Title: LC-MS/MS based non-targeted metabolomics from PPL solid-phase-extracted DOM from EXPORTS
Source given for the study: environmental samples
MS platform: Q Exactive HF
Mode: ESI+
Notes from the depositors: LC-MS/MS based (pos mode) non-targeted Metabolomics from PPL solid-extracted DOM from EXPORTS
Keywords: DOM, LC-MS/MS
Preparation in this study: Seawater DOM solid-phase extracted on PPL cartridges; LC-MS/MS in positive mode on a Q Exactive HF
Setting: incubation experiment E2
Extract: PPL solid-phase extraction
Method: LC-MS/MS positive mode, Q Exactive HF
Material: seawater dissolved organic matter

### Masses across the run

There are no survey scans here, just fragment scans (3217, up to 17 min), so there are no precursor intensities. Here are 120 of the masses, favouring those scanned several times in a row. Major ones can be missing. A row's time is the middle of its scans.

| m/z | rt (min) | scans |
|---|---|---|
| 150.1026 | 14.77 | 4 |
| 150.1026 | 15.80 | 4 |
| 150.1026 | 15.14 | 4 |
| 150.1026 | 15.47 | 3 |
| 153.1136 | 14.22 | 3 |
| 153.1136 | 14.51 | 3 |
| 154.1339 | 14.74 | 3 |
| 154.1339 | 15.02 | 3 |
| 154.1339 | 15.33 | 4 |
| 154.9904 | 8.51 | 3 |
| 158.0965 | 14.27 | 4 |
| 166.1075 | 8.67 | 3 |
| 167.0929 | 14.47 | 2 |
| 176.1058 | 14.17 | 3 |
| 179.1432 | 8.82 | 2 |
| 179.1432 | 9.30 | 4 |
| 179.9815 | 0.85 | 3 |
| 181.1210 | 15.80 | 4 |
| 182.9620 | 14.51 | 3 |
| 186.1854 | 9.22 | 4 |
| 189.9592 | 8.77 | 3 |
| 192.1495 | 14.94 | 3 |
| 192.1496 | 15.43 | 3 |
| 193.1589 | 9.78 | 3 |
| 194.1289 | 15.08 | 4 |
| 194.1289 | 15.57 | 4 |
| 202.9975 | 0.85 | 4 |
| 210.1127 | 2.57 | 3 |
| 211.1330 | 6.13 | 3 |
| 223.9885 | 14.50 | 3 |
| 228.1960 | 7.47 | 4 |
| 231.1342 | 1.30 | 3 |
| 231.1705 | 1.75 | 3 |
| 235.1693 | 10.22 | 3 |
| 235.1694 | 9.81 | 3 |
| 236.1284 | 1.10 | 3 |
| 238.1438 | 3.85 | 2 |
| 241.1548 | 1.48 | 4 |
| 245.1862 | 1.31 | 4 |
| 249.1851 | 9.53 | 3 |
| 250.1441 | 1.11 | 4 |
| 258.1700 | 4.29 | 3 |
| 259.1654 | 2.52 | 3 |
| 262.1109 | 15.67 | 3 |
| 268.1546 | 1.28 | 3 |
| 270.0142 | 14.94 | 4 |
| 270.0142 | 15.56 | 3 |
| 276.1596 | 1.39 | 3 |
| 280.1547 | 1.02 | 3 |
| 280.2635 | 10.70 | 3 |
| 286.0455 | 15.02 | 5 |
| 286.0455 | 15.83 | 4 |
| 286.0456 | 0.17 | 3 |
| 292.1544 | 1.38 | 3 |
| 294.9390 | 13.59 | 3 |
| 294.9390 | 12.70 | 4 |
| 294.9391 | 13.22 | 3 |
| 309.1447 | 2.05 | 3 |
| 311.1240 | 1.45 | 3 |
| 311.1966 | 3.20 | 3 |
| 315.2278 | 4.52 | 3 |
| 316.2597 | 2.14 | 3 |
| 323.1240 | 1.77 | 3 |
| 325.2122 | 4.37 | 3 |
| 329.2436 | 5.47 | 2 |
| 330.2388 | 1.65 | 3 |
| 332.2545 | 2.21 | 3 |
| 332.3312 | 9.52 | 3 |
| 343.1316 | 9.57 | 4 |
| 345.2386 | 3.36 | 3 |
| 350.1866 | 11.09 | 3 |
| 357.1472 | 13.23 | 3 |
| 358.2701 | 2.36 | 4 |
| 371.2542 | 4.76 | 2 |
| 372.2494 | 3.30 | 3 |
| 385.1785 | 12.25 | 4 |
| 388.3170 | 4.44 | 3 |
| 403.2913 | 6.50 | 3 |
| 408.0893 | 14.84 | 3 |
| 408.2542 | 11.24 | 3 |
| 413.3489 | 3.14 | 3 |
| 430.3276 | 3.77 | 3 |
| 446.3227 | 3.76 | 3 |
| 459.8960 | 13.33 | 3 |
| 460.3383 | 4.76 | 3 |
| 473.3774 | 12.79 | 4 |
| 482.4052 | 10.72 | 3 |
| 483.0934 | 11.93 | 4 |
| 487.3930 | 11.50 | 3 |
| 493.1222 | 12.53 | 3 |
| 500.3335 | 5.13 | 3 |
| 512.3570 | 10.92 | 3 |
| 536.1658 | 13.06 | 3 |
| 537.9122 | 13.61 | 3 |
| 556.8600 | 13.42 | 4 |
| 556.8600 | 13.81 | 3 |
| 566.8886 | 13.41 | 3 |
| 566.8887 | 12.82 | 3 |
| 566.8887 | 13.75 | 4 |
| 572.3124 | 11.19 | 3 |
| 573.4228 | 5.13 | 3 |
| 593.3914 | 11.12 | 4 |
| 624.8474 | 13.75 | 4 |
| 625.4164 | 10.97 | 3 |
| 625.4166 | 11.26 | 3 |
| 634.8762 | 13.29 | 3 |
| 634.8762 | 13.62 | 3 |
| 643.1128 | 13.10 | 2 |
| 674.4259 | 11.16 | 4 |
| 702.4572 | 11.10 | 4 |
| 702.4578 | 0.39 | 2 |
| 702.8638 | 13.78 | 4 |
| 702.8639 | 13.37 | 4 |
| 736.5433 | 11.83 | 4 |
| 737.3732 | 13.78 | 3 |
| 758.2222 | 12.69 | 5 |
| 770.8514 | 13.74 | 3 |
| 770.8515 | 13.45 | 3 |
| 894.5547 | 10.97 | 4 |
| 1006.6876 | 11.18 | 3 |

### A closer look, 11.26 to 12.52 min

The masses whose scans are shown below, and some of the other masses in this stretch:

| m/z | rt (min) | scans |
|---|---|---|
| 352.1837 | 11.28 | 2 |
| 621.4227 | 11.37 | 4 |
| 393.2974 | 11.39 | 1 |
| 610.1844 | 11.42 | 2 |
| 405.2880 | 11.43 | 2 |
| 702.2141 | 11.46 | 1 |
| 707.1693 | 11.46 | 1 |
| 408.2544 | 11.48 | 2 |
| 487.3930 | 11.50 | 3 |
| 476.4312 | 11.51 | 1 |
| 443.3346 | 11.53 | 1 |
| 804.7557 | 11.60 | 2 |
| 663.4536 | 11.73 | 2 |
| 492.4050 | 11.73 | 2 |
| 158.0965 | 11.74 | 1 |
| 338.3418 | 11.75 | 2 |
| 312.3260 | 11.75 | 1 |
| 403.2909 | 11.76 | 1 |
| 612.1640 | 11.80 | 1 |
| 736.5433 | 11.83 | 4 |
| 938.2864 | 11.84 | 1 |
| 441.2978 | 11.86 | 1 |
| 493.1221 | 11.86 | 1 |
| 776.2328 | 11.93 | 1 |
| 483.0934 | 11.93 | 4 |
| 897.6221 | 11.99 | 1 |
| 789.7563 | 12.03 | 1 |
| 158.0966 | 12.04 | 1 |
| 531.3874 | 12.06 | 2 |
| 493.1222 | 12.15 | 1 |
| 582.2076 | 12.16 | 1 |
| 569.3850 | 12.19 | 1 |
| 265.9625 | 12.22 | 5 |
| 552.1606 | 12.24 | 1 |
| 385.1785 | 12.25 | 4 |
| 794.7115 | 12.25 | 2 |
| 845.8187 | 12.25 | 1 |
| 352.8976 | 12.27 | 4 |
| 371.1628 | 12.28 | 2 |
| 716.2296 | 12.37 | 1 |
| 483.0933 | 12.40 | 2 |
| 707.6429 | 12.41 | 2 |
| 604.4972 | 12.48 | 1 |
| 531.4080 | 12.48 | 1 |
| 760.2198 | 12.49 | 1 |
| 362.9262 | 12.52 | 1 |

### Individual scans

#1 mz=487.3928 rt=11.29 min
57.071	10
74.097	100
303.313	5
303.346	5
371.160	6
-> By mass alone: 74.097 C4H12N+. Ranked ion formulas (unconfirmed): C27H55N2O3S+ 0.18. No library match.

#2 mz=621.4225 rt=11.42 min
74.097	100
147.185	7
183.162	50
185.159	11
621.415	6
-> By mass alone: 74.097 C4H12N+. Ranked ion formulas (unconfirmed): C33H57N4O7+ 0.09. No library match.

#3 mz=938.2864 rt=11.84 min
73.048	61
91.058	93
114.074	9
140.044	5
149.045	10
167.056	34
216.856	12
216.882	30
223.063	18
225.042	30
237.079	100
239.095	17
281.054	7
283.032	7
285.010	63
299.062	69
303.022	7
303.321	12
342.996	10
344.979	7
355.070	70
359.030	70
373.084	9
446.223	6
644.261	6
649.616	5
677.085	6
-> Likely siloxane background ion.

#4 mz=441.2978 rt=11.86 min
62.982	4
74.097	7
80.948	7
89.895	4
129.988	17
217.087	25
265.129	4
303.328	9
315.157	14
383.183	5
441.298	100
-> Ion formula probably C26H42NaO4+. A better scan would help confirm this.

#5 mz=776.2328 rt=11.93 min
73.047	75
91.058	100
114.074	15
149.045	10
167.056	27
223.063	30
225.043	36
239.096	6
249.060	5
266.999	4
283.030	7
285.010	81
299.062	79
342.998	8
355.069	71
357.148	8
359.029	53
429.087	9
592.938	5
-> Likely siloxane background ion.

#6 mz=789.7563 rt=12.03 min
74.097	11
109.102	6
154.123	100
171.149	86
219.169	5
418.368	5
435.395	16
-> By mass alone: 171.149 C9H19N2O+, 154.123 C9H16NO+, 109.102 C8H13+, 74.097 C4H12N+. No formula scored well. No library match.

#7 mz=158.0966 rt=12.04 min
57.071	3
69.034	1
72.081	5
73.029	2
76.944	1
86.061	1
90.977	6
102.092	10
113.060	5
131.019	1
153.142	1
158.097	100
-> Ion formula probably C11H12N+. Possibly formed in the source.

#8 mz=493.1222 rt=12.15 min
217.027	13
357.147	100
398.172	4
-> Ranked ion formulas (unconfirmed): C23H22N2NaO9+ 0.35. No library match.

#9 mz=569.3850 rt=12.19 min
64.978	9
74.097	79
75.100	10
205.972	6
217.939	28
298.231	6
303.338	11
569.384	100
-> Composition C30H58NaO6S+; not identified further. Another ion of the same compound would help confirm this. Much of the strong signal is not assigned to this ion.

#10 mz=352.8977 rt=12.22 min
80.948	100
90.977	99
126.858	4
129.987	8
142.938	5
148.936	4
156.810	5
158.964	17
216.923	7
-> Likely inorganic or metal-containing ion.

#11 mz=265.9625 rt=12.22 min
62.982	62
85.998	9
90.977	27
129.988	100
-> Likely inorganic or metal-containing ion.

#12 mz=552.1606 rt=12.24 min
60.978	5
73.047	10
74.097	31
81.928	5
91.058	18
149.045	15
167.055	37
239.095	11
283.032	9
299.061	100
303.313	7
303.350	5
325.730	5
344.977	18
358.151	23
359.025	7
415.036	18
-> Likely siloxane background ion.

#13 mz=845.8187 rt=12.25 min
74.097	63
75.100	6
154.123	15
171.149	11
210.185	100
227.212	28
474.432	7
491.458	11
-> By mass alone: 154.123 C9H16NO+, 74.097 C4H12N+. No formula scored well. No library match.

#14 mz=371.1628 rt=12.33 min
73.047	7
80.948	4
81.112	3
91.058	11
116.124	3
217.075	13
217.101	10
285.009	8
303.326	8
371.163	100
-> Likely siloxane background ion. A better scan would help confirm this.

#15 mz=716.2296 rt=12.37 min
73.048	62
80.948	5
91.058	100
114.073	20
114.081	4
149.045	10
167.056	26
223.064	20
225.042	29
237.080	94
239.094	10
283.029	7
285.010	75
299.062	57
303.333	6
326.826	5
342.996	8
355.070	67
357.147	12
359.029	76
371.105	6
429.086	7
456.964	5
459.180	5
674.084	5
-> Likely siloxane background ion.

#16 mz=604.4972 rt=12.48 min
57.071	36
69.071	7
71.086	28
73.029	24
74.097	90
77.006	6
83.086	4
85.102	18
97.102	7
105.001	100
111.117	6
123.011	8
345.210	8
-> Ion formula probably C34H70NO5S+.
Assigned peaks:
57.071 C4H9+
69.071 C5H9+
71.086 C5H11+
73.029 C3H5O2+
77.006 C2H5OS+
83.086 C6H11+
85.102 C6H13+
97.102 C7H13+
105.001 C3H5O2S+
111.117 C8H15+
123.011 C3H7O3S+

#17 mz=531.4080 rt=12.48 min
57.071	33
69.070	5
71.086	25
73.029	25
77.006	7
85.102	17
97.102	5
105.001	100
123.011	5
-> [M+H]+ of C30H58O5S; probably CCCCCCCCCCCCOC(=O)CCSCCC(=O)OCCCCCCC(O)CCCCC or a near isomer. Likely class: Carboxylic acids and derivatives.
Assigned peaks:
57.071 C4H9+
69.070 C5H9+
71.086 C5H11+
73.029 C3H5O2+
77.006 C2H5OS+
85.102 C6H13+
97.102 C7H13+
105.001 C3H5O2S+
123.011 C3H7O3S+

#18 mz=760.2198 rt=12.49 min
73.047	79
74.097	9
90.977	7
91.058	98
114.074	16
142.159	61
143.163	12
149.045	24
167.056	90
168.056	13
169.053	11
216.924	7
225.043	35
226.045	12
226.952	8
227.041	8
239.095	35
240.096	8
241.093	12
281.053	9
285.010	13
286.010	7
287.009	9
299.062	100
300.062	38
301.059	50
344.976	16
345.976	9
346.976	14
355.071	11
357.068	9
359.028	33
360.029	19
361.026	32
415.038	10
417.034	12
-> Likely siloxane background ion.

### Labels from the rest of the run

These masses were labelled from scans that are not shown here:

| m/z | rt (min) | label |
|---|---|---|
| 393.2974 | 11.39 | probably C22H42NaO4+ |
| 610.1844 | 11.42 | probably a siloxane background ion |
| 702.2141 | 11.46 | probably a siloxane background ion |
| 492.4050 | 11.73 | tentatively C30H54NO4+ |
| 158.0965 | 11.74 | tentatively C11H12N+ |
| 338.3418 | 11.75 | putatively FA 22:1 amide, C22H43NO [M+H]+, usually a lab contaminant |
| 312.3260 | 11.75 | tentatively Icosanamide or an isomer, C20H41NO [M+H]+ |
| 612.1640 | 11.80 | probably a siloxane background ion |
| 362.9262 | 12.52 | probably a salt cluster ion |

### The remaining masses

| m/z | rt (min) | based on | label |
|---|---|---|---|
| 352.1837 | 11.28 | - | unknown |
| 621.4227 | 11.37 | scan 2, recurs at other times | unknown (perhaps background, or a peak's tail) |
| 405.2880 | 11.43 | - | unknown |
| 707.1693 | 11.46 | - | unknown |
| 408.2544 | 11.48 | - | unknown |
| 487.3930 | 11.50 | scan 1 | unknown |
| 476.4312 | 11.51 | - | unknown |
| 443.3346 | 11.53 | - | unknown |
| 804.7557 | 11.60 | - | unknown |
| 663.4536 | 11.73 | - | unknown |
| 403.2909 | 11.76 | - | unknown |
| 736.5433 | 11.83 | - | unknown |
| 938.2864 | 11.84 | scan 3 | probably a siloxane background ion |
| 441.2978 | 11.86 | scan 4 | tentatively C26H42NaO4+ |
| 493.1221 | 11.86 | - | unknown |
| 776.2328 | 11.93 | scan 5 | probably a siloxane background ion |
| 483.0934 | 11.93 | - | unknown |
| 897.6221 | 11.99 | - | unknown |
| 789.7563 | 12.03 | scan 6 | unknown |
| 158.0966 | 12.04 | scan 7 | tentatively C11H12N+ |
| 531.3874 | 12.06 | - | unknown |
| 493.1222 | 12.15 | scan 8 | unknown |
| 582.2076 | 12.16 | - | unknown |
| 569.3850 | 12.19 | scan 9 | probably C30H58NaO6S+ (the spectrum may be mixed) |
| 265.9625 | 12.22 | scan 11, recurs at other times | probably an inorganic or metal-containing ion (perhaps background, or a peak's tail) |
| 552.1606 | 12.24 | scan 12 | probably a siloxane background ion |
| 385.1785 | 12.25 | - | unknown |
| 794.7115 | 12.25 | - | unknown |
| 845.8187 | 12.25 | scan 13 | unknown |
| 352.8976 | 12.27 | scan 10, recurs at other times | probably an inorganic or metal-containing ion (perhaps background, or a peak's tail) |
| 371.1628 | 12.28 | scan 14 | probably a siloxane background ion |
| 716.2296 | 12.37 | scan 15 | probably a siloxane background ion |
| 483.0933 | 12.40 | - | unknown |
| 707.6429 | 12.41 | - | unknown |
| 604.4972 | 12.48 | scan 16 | tentatively C34H70NO5S+ |
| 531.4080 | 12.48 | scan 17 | likely CCCCCCCCCCCCOC(=O)CCSCCC(=O)OCCCCCCC(O)CCCCC or an isomer, C30H58O5S [M+H]+, usually a lab contaminant |
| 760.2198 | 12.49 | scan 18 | probably a siloxane background ion |